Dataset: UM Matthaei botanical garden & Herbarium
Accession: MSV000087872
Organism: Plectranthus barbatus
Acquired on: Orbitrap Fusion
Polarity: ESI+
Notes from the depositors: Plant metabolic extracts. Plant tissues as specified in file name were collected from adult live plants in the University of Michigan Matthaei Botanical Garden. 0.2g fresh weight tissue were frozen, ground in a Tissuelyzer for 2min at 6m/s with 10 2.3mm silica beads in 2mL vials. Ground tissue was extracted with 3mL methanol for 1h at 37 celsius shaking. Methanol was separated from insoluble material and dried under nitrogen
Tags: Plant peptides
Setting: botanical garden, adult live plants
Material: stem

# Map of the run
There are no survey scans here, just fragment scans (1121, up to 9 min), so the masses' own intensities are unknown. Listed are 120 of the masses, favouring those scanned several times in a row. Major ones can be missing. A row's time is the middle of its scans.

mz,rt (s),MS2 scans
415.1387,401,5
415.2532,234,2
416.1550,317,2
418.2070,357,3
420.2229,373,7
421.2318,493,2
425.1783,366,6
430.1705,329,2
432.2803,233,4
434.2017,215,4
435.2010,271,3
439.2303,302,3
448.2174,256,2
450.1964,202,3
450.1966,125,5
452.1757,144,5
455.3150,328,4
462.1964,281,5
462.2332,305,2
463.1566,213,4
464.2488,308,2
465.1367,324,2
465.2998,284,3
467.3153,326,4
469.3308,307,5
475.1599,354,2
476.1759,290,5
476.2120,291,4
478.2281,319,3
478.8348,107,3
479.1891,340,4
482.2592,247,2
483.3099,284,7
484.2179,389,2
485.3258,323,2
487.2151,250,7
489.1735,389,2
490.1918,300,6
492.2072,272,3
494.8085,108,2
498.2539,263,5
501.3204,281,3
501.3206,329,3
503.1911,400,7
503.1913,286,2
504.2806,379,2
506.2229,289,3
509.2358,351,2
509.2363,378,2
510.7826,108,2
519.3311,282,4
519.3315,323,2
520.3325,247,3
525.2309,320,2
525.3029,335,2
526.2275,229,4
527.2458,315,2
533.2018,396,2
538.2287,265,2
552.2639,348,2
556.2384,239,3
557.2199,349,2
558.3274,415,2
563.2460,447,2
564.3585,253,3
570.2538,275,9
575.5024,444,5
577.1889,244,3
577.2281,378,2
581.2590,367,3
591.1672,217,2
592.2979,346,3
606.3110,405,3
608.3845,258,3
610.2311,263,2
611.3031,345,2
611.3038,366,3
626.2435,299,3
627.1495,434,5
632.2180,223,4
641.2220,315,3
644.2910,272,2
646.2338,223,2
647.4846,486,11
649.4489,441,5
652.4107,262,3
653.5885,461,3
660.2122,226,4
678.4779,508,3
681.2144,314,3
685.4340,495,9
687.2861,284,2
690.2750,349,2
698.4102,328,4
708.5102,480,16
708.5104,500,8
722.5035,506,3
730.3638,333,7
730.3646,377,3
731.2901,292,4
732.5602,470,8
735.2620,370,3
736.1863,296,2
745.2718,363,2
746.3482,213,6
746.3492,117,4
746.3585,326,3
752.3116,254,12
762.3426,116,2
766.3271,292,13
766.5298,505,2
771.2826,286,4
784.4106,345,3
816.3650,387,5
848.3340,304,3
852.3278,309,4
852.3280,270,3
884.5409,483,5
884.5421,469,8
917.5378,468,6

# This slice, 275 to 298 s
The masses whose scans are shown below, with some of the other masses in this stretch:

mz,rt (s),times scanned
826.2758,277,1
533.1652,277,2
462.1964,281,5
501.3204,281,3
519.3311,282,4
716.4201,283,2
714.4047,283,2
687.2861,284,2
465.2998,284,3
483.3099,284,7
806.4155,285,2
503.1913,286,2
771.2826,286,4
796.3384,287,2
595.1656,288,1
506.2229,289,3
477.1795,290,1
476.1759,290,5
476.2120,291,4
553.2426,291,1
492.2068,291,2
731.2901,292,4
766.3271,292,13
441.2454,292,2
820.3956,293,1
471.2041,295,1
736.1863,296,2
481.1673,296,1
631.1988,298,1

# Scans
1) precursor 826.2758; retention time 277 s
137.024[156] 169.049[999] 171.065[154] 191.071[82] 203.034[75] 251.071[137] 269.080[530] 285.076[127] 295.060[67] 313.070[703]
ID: Fragments with one fitting formula: 171.065 C8H11O4+, 169.049 C8H9O4+.

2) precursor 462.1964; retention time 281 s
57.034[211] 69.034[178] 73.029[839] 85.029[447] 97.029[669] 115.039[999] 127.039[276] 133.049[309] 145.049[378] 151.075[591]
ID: Tentatively C=CCc1ccc(O)c(OC2OC(COC3OCC(O)C(O)C3O)C(O)C(O)C2O)c1 or a related isomer (C20H28O11, [M+NH4]+). (p = 0.51).
Structure candidates for C20H28O11 [M+NH4]+, most likely first: Forsythenside L, C=CCc1ccc(OC2OC(COC3OCC(O)C(O)C3O)C(O)C(O)C2O)c(O)c1, p=11% | C=CCc1ccc(O)c(OC2OC(COC3OCC(O)C(O)C3O)C(O)C(O)C2O)c1, p=11% | not listed, p=78%
Peak assignments: 151.075 C9H11O2+ | 145.049 C6H9O4+ | 133.049 C5H9O4+ | 127.039 C6H7O3+ | 115.039 C5H7O3+ | 97.029 C5H5O2+ | 85.029 C4H5O2+ | 73.029 C3H5O2+ | 69.034 C4H5O+ | 57.034 C3H5O+

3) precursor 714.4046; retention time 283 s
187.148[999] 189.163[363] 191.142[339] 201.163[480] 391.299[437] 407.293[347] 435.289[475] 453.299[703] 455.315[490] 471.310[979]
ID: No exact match. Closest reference: Glucopyranose, 1-O-[(2alpha,3beta,5xi,9xi,18xi)-2,3,19,24-tetrahydroxy-24,28-dioxoolean-12-en-28-yl]-, CC1(C)CCC2(C(=O)OC3OC(CO)C(O)C(O)C3O)CCC3(C)C(=CCC4C5(C)CC(O)C(O)C(C)(C(=O)O)C5CCC43C)C2C1O ([M+NH4]+ 698.4110), shifted by +15.9949 (+O). So [M+NH4]+ of C36H56O13. Treat the relationship as a lead only.
Peak assignments: 471.310 C29H43O5+ | 455.315 C29H43O4+ | 391.299 C28H39O+ | 201.163 C15H21+ | 191.142 C13H19O+ | 189.163 C14H21+ | 187.148 C14H19+

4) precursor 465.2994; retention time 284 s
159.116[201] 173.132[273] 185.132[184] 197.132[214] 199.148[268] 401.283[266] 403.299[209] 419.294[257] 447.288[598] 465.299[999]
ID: Composition C30H41O4+; not identified further. (p = 1.00).
Peak assignments: 465.299 C30H41O4+ precursor | 447.288 C30H39O3+ loss of H2O | 419.294 C29H39O2+ loss of CH2O2 | 403.299 C29H39O+ loss of CH2O3 | 401.283 C29H37O+ loss of CH2O2 + H2O | 199.148 C15H19+ | 197.132 C15H17+ | 185.132 C14H17+ | 173.132 C13H17+ | 159.116 C12H15+

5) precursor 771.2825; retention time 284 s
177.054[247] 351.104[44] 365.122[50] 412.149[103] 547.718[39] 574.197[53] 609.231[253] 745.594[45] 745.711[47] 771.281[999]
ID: Best ion formula, uncertain: C37H48NaO16+. (p = 0.60).
Peak assignments: 771.281 C37H48NaO16+ precursor | 609.231 C31H38NaO11+ | 412.149 C21H25NaO7+• | 351.104 C15H20NaO8+ | 177.054 C10H9O3+

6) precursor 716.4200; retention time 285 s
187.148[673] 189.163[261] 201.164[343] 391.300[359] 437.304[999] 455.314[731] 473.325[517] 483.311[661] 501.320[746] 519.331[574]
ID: Ion C36H62NO13+, likely [M+NH4]+ of C36H58O13; structure open.

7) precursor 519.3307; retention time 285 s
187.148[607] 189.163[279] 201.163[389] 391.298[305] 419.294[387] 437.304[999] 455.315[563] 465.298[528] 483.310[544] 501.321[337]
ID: Composition C30H47O7+; not identified further. (p = 1.00).
Peak assignments: 501.321 C30H45O6+ loss of H2O | 483.310 C30H43O5+ loss of 2 H2O | 455.315 C29H43O4+ loss of CH2O2 + H2O | 437.304 C29H41O3+ | 419.294 C29H39O2+ | 201.163 C15H21+ | 189.163 C14H21+ | 187.148 C14H19+

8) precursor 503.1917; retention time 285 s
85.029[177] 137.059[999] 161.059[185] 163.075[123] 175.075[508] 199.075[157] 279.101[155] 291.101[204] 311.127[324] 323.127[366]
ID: Composition C26H31O10+; not identified further. (p = 1.00).
Peak assignments: 323.127 C20H19O4+ | 311.127 C19H19O4+ | 291.101 C19H15O3+ | 279.101 C18H15O3+ | 199.075 C13H11O2+ | 175.075 C11H11O2+ | 163.075 C10H11O2+ | 161.059 C10H9O2+ | 137.059 C8H9O2+ | 85.029 C4H5O2+

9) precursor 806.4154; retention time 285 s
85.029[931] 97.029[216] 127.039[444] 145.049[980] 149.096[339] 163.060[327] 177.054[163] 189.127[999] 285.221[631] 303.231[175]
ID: Ion C38H64NO17+, likely [M+NH4]+ of C38H60O17; structure open. (p = 0.99). Class: Prenol lipids.
Peak assignments: 303.231 C20H31O2+ | 285.221 C20H29O+ | 189.127 C13H17O+ | 177.054 C10H9O3+ | 163.060 C6H11O5+ | 149.096 C10H13O+ | 145.049 C6H9O4+ | 127.039 C6H7O3+ | 97.029 C5H5O2+ | 85.029 C4H5O2+

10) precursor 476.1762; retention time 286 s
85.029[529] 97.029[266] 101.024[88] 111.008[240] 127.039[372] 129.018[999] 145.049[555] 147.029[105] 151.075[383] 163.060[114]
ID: Ion C20H30NO12+, likely [M+NH4]+ of C20H26O12; structure open. (p = 0.99).
Peak assignments: 163.060 C6H11O5+ | 151.075 C9H11O2+ | 147.029 C5H7O5+ | 145.049 C6H9O4+ | 129.018 C5H5O4+ | 127.039 C6H7O3+ | 111.008 C5H3O3+ | 101.024 C4H5O3+ | 97.029 C5H5O2+ | 85.029 C4H5O2+

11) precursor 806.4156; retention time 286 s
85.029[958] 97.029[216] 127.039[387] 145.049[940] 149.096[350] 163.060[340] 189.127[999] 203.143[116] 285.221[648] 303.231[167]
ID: Ion C38H64NO17+, likely [M+NH4]+ of C38H60O17; structure open. (p = 0.99). Class: Prenol lipids.
Peak assignments: 303.231 C20H31O2+ | 285.221 C20H29O+ | 203.143 C14H19O+ | 189.127 C13H17O+ | 163.060 C6H11O5+ | 149.096 C10H13O+ | 145.049 C6H9O4+ | 127.039 C6H7O3+ | 97.029 C5H5O2+ | 85.029 C4H5O2+

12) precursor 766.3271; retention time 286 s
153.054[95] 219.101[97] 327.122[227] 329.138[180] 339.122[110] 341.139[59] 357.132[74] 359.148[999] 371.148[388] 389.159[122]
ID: Ion C37H52NO16+, likely [M+NH4]+ of C37H48O16; structure open. (p = 0.97). Class: 2-arylbenzofuran flavonoids.
Peak assignments: 389.159 C21H25O7+ | 371.148 C21H23O6+ | 359.148 C20H23O6+ | 357.132 C20H21O6+ | 339.122 C20H19O5+ | 329.138 C19H21O5+ | 327.122 C19H19O5+ | 219.101 C13H15O3+ | 153.054 C8H9O3+

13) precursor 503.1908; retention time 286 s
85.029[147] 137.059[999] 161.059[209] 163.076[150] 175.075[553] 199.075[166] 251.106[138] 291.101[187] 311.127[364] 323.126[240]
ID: Composition C26H31O10+; not identified further. (p = 1.00).
Peak assignments: 291.101 C19H15O3+ | 251.106 C17H15O2+ | 199.075 C13H11O2+ | 175.075 C11H11O2+ | 163.076 C10H11O2+ | 161.059 C10H9O2+ | 137.059 C8H9O2+ | 85.029 C4H5O2+

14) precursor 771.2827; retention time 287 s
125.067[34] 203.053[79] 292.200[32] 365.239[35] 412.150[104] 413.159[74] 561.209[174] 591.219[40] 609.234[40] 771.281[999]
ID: Ion C37H48NaO16+, likely [M+Na]+ of C37H48O16; structure open. (p = 0.96).
Structure candidates for C37H48O16 [M+Na]+, most likely first: COc1cc(C(OC2OC(CO)C(O)C(O)C2O)C(CO)Oc2c(OC)cc(C3Oc4c(OC)cc(CCCO)cc4C3CO)cc2OC)ccc1O (in silico), p=11% | COc1cc(C(O)C(COC2OC(CO)C(O)C(O)C2O)Oc2c(OC)cc(C3Oc4c(OC)cc(CCCO)cc4C3CO)cc2OC)ccc1O (in silico), p=4% | COc1cc(CC2COC(c3cc(OC)c(OC(CO)C(OC4OC(CO)C(O)C(O)C4O)c4ccc(O)c(OC)c4)c(OC)c3)C2CO)ccc1O (in silico), p=3% | not listed, p=82%
Peak assignments: 771.281 C37H48NaO16+ precursor | 609.234 C33H37O11+ | 591.219 C31H36NaO10+ | 561.209 C30H34NaO9+ | 413.159 C23H25O7+ | 412.150 C21H25NaO7+• | 203.053 C6H12NaO6+

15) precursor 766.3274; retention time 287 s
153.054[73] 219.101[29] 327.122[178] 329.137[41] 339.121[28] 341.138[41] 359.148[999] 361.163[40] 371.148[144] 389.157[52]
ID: Ion C37H52NO16+, likely [M+NH4]+ of C37H48O16; structure open. (p = 0.99). Class: 2-arylbenzofuran flavonoids.
Peak assignments: 371.148 C21H23O6+ | 359.148 C20H23O6+ | 341.138 C20H21O5+ | 327.122 C19H19O5+ | 153.054 C8H9O3+

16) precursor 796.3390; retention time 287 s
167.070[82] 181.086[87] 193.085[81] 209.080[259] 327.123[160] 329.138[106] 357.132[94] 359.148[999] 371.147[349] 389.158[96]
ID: Ion C38H54NO17+, likely [M+NH4]+ of C38H50O17; structure open. (p = 0.95).
Peak assignments: 389.158 C21H25O7+ | 359.148 C20H23O6+ | 329.138 C19H21O5+ | 327.123 C19H19O5+ | 209.080 C11H13O4+ | 193.085 C11H13O3+ | 181.086 C10H13O3+ | 167.070 C9H11O3+

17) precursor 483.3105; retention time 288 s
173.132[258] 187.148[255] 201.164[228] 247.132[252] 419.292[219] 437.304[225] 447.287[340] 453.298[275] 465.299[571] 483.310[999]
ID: Composition C30H43O5+; not identified further. Another ion of the same compound would help confirm this. (p = 0.92).
Peak assignments: 483.310 C30H43O5+ precursor | 465.299 C30H41O4+ loss of H2O | 437.304 C29H41O3+ loss of CH2O2 | 201.164 C15H21+ | 187.148 C14H19+ | 173.132 C13H17+

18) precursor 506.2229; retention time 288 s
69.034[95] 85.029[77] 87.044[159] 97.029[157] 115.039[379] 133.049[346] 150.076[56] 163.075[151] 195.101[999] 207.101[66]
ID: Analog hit: Gaultherin | COC(=O)c1ccccc1OC1OC(COC2OCC(O)C(O)C2O)C(O)C(O)C1O | [M+NH4]+ | delta +42.0470 | +C3H6. That gives C22H32O12 ([M+NH4]+). The scaffold is a hypothesis.
Peak assignments: 195.101 C11H15O3+ | 163.075 C10H11O2+ | 133.049 C5H9O4+ | 115.039 C5H7O3+ | 97.029 C5H5O2+ | 87.044 C4H7O2+ | 85.029 C4H5O2+ | 69.034 C4H5O+

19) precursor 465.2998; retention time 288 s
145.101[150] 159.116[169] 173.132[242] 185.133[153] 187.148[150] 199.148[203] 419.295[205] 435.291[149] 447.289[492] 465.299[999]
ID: Composition C30H41O4+; not identified further. (p = 1.00).
Peak assignments: 465.299 C30H41O4+ precursor | 447.289 C30H39O3+ loss of H2O | 419.295 C29H39O2+ loss of CH2O2 | 199.148 C15H19+ | 187.148 C14H19+ | 185.133 C14H17+ | 173.132 C13H17+ | 159.116 C12H15+ | 145.101 C11H13+

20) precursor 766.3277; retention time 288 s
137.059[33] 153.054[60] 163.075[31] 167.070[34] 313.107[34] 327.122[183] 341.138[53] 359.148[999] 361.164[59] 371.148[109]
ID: Ion C37H52NO16+, likely [M+NH4]+ of C37H48O16; structure open. (p = 0.98).
Peak assignments: 371.148 C21H23O6+ | 361.164 C20H25O6+ | 359.148 C20H23O6+ | 341.138 C20H21O5+ | 327.122 C19H19O5+ | 153.054 C8H9O3+

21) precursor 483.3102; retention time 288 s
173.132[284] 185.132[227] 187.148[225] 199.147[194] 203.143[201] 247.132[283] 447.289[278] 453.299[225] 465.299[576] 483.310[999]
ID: Composition C30H43O5+; not identified further. Another ion of the same compound would help confirm this. (p = 0.93).
Peak assignments: 483.310 C30H43O5+ precursor | 465.299 C30H41O4+ loss of H2O | 453.299 C29H41O4+ loss of CH2O | 447.289 C30H39O3+ loss of 2 H2O | 247.132 C15H19O3+ | 203.143 C14H19O+ | 199.147 C15H19+ | 187.148 C14H19+ | 185.132 C14H17+ | 173.132 C13H17+

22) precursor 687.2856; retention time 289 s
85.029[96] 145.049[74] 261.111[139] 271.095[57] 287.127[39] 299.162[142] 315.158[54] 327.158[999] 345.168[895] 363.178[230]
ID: Ion C32H47O16+, likely [M+H]+ of C32H46O16; structure open.

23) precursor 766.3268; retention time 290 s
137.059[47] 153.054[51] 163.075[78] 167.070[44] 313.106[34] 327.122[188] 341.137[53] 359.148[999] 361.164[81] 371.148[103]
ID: Ion C37H52NO16+, likely [M+NH4]+ of C37H48O16; structure open. (p = 0.98).
Peak assignments: 371.148 C21H23O6+ | 361.164 C20H25O6+ | 359.148 C20H23O6+ | 341.137 C20H21O5+ | 327.122 C19H19O5+ | 167.070 C9H11O3+ | 163.075 C10H11O2+ | 153.054 C8H9O3+ | 137.059 C8H9O2+

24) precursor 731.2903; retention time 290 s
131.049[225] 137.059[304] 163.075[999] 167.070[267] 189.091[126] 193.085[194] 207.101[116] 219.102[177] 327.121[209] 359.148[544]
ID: Composition C37H47O15+; not identified further. (p = 0.94).
Peak assignments: 359.148 C20H23O6+ | 219.102 C13H15O3+ | 207.101 C12H15O3+ | 193.085 C11H13O3+ | 189.091 C12H13O2+ | 167.070 C9H11O3+ | 163.075 C10H11O2+ | 137.059 C8H9O2+ | 131.049 C9H7O+

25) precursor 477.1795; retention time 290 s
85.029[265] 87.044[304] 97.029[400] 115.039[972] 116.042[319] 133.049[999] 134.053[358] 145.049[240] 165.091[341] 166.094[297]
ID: Ion C20H30NO12+, likely [M+NH4]+ of C20H26O12; structure open. What was isolated is the M+1 isotope of that ion. (p = 0.93)

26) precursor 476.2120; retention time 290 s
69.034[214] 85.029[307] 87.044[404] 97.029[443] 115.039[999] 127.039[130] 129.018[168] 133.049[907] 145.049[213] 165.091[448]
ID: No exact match. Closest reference: a known compound, CC(C)=CCc1cc(OC2OC(COC3OCC(O)(CO)C3O)C(O)C(O)C2O)ccc1O ([M+NH4]+ 490.2283), shifted by -14.0157 (-CH2). So [M+NH4]+ of C21H30O11. Likely change: one CH2 fewer (demethylated form or lower homolog). The link is tentative.
Peak assignments: 165.091 C10H13O2+ | 145.049 C6H9O4+ | 133.049 C5H9O4+ | 127.039 C6H7O3+ | 115.039 C5H7O3+ | 97.029 C5H5O2+ | 87.044 C4H7O2+ | 85.029 C4H5O2+ | 69.034 C4H5O+

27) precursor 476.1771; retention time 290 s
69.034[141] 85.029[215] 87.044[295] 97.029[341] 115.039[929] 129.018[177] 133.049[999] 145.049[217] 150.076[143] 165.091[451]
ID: Ion C20H30NO12+, likely [M+NH4]+ of C20H26O12; structure open. (p = 1.00).
Peak assignments: 165.091 C10H13O2+ | 150.076 C5H12NO4+ | 145.049 C6H9O4+ | 133.049 C5H9O4+ | 129.018 C5H5O4+ | 115.039 C5H7O3+ | 97.029 C5H5O2+ | 87.044 C4H7O2+ | 85.029 C4H5O2+ | 69.034 C4H5O+

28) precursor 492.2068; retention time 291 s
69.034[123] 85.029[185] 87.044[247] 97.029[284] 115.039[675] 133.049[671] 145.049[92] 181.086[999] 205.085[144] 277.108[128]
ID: Tentatively C=CCc1cc(OC)c(O)c(OC2OC(COC3OCC(O)(CO)C3O)C(O)C(O)C2O)c1 or a related isomer (C21H30O12, [M+NH4]+). (p = 0.52).
Peak assignments: 205.085 C12H13O3+ | 181.086 C10H13O3+ | 145.049 C6H9O4+ | 133.049 C5H9O4+ | 115.039 C5H7O3+ | 97.029 C5H5O2+ | 87.044 C4H7O2+ | 85.029 C4H5O2+ | 69.034 C4H5O+

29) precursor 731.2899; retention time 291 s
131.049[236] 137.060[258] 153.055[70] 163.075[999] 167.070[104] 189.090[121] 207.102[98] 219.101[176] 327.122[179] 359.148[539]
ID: Composition C37H47O15+; not identified further. (p = 0.94).
Peak assignments: 359.148 C20H23O6+ | 219.101 C13H15O3+ | 207.102 C12H15O3+ | 189.090 C12H13O2+ | 167.070 C9H11O3+ | 163.075 C10H11O2+ | 153.055 C8H9O3+ | 137.060 C8H9O2+ | 131.049 C9H7O+

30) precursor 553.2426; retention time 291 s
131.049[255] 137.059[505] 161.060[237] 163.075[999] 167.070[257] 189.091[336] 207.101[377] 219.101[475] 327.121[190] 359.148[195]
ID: Ion C31H37O9+, likely [M+H]+ of C31H36O9; structure open. (p = 0.79).
Peak assignments: 359.148 C20H23O6+ | 219.101 C13H15O3+ | 207.101 C12H15O3+ | 189.091 C12H13O2+ | 167.070 C9H11O3+ | 163.075 C10H11O2+ | 161.060 C10H9O2+ | 137.059 C8H9O2+ | 131.049 C9H7O+

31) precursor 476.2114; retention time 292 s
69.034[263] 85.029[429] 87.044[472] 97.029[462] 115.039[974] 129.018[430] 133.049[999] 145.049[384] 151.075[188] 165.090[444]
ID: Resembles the [M+NH4]+ spectrum of a known compound (CC(C)=CCc1cc(OC2OC(COC3OCC(O)(CO)C3O)C(O)C(O)C2O)ccc1O, m/z 490.2283); the precursor differs by -CH2. So [M+NH4]+ of C21H30O11. The scaffold is a hypothesis.
Peak assignments: 165.090 C10H13O2+ | 145.049 C6H9O4+ | 133.049 C5H9O4+ | 115.039 C5H7O3+ | 97.029 C5H5O2+ | 87.044 C4H7O2+ | 85.029 C4H5O2+ | 69.034 C4H5O+

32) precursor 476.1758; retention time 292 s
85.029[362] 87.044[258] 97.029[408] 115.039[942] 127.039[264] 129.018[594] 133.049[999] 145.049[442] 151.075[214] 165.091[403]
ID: Ion C20H30NO12+, likely [M+NH4]+ of C20H26O12; structure open. (p = 1.00).
Peak assignments: 165.091 C10H13O2+ | 151.075 C9H11O2+ | 145.049 C6H9O4+ | 133.049 C5H9O4+ | 129.018 C5H5O4+ | 127.039 C6H7O3+ | 115.039 C5H7O3+ | 97.029 C5H5O2+ | 87.044 C4H7O2+ | 85.029 C4H5O2+

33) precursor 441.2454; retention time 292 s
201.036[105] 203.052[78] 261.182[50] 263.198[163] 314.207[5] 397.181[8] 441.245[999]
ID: Ion C21H38NaO8+, likely [M+Na]+ of C21H38O8; structure open. (p = 0.99).
Peak assignments: 441.245 C21H38NaO8+ precursor | 263.198 C15H28NaO2+ | 261.182 C15H26NaO2+ | 203.052 C6H12NaO6+ | 201.036 C6H10NaO6+

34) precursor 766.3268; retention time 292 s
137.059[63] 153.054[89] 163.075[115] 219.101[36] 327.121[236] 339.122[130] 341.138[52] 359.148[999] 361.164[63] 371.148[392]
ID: Ion C37H52NO16+, likely [M+NH4]+ of C37H48O16; structure open. (p = 0.98). Class: 2-arylbenzofuran flavonoids.
Peak assignments: 371.148 C21H23O6+ | 361.164 C20H25O6+ | 359.148 C20H23O6+ | 341.138 C20H21O5+ | 339.122 C20H19O5+ | 163.075 C10H11O2+ | 153.054 C8H9O3+ | 137.059 C8H9O2+

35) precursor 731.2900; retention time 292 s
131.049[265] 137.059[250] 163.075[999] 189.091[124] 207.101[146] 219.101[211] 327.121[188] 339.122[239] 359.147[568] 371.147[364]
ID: Composition C37H47O15+; not identified further. (p = 0.94).
Peak assignments: 339.122 C20H19O5+ | 219.101 C13H15O3+ | 207.101 C12H15O3+ | 189.091 C12H13O2+ | 163.075 C10H11O2+ | 137.059 C8H9O2+ | 131.049 C9H7O+

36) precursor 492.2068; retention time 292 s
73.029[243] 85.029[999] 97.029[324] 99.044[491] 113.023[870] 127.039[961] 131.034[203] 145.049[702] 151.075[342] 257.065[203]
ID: Ion C21H34NO12+, likely [M+NH4]+ of C21H30O12; structure open. (p = 0.99).
Peak assignments: 257.065 C11H13O7+ | 151.075 C9H11O2+ | 145.049 C6H9O4+ | 131.034 C5H7O4+ | 127.039 C6H7O3+ | 113.023 C5H5O3+ | 99.044 C5H7O2+ | 97.029 C5H5O2+ | 85.029 C4H5O2+ | 73.029 C3H5O2+

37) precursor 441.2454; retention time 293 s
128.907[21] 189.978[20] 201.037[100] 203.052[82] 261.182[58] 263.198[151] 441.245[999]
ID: Ion C21H38NaO8+, likely [M+Na]+ of C21H38O8; structure open. (p = 0.99).
Peak assignments: 441.245 C21H38NaO8+ precursor | 263.198 C15H28NaO2+ | 261.182 C15H26NaO2+ | 203.052 C6H12NaO6+ | 201.037 C6H10NaO6+

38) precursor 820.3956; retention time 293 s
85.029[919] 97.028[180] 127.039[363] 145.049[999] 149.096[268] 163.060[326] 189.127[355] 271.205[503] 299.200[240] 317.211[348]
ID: Ion C38H62NO18+, likely [M+NH4]+ of C38H58O18; structure open. (p = 0.99). Class: Prenol lipids.
Structure candidates for C38H58O18 [M+NH4]+, most likely first: C=C1CC23CCC4C(C)(C(=O)O)CCCC45CC(CC1(OC1OC(CO)C(O)C(OC4OC(CO)C(O)C(O)C4O)C1OC1OC(CO)C(O)C(O)C1O)C2)C35, p=10% | not listed, p=90%
Peak assignments: 317.211 C20H29O3+ | 299.200 C20H27O2+ | 271.205 C19H27O+ | 189.127 C13H17O+ | 163.060 C6H11O5+ | 149.096 C10H13O+ | 145.049 C6H9O4+ | 127.039 C6H7O3+ | 97.028 C5H5O2+ | 85.029 C4H5O2+

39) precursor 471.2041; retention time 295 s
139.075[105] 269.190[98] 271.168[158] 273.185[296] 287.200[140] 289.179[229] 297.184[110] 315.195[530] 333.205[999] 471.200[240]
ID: Candidate ion formulas, none certain: C23H35O8S+ 0.37; C26H32ClN2O4+ 0.20.

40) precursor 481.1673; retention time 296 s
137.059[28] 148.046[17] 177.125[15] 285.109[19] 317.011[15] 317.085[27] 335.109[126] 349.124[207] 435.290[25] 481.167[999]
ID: Composition C21H30NaO11+; not identified further. A better scan would help confirm this.

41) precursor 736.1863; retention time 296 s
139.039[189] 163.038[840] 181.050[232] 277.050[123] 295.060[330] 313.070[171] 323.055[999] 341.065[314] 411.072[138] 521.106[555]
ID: Likely Salvianolic acid B, O=C(C=Cc1ccc(O)c2c1C(C(=O)OC(Cc1ccc(O)c(O)c1)C(=O)O)C(c1ccc(O)c(O)c1)O2)OC(Cc1ccc(O)c(O)c1)C(=O)O or a close isomer (C36H30O16, [M+NH4]+). (p = 0.71). Class: 2-arylbenzofuran flavonoids.
Structure candidates for C36H30O16 [M+NH4]+, most likely first: Salvianolic acid B, O=C(C=Cc1ccc(O)c2c1C(C(=O)OC(Cc1ccc(O)c(O)c1)C(=O)O)C(c1ccc(O)c(O)c1)O2)OC(Cc1ccc(O)c(O)c1)C(=O)O, p=44% | O=C(C=Cc1cc(O)c2c(c1)C(C(=O)OC(Cc1ccc(O)c(O)c1)C(=O)O)C(c1ccc(O)c(O)c1)O2)OC(Cc1ccc(O)c(O)c1)C(=O)O, p=4% | Salvianolic acid E, O=C(C=Cc1ccc(O)c(O)c1C(=Cc1ccc(O)c(O)c1)C(=O)OC(Cc1ccc(O)c(O)c1)C(=O)O)OC(Cc1ccc(O)c(O)c1)C(=O)O, p=3% | Rabdosiin, O=C(OC(Cc1ccc(O)c(O)c1)C(=O)O)C1=Cc2cc(O)c(O)cc2C(c2ccc(O)c(O)c2)C1C(=O)OC(Cc1ccc(O)c(O)c1)C(=O)O, p=3% | not listed, p=46%
Peak assignments: 521.106 C27H21O11+ | 411.072 C21H15O9+ | 341.065 C18H13O7+ | 323.055 C18H11O6+ | 313.070 C17H13O6+ | 295.060 C17H11O5+ | 277.050 C17H9O4+ | 181.050 C9H9O4+ | 163.038 C9H7O3+ | 139.039 C7H7O3+

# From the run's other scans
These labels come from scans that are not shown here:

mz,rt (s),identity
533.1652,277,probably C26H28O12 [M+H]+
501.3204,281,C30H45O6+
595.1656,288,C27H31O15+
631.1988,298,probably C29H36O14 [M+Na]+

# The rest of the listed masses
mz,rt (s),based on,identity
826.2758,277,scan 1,unknown
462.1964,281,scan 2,"tentatively C=CCc1ccc(O)c(OC2OC(COC3OCC(O)C(O)C3O)C(O)C(O)C2O)c1 or an isomer, C20H28O11 [M+NH4]+"
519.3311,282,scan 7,C30H47O7+
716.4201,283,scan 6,probably C36H58O13 [M+NH4]+
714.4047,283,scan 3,probably C36H56O13 [M+NH4]+
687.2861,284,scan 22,probably C32H46O16 [M+H]+
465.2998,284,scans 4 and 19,C30H41O4+
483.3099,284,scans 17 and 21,probably C30H43O5+
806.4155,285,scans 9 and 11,probably C38H60O17 [M+NH4]+
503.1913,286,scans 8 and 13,C26H31O10+
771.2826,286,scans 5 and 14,probably C37H48O16 [M+Na]+
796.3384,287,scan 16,probably C38H50O17 [M+NH4]+
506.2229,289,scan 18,probably C22H32O12 [M+NH4]+
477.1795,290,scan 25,perhaps an isotope peak of C20H30NO12+
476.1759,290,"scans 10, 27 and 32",probably C20H26O12 [M+NH4]+
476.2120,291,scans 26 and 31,probably C21H30O11 [M+NH4]+
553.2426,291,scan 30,probably C31H36O9 [M+H]+
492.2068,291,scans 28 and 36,"tentatively C=CCc1cc(OC)c(O)c(OC2OC(COC3OCC(O)(CO)C3O)C(O)C(O)C2O)c1 or an isomer, C21H30O12 [M+NH4]+"
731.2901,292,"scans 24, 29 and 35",C37H47O15+
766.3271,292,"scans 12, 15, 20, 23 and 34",probably C37H48O16 [M+NH4]+
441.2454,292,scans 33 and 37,probably C21H38O8 [M+Na]+
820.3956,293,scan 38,probably C38H58O18 [M+NH4]+
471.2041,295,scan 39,unknown
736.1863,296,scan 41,"likely Salvianolic acid B or an isomer, C36H30O16 [M+NH4]+"
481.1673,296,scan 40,probably C21H30NaO11+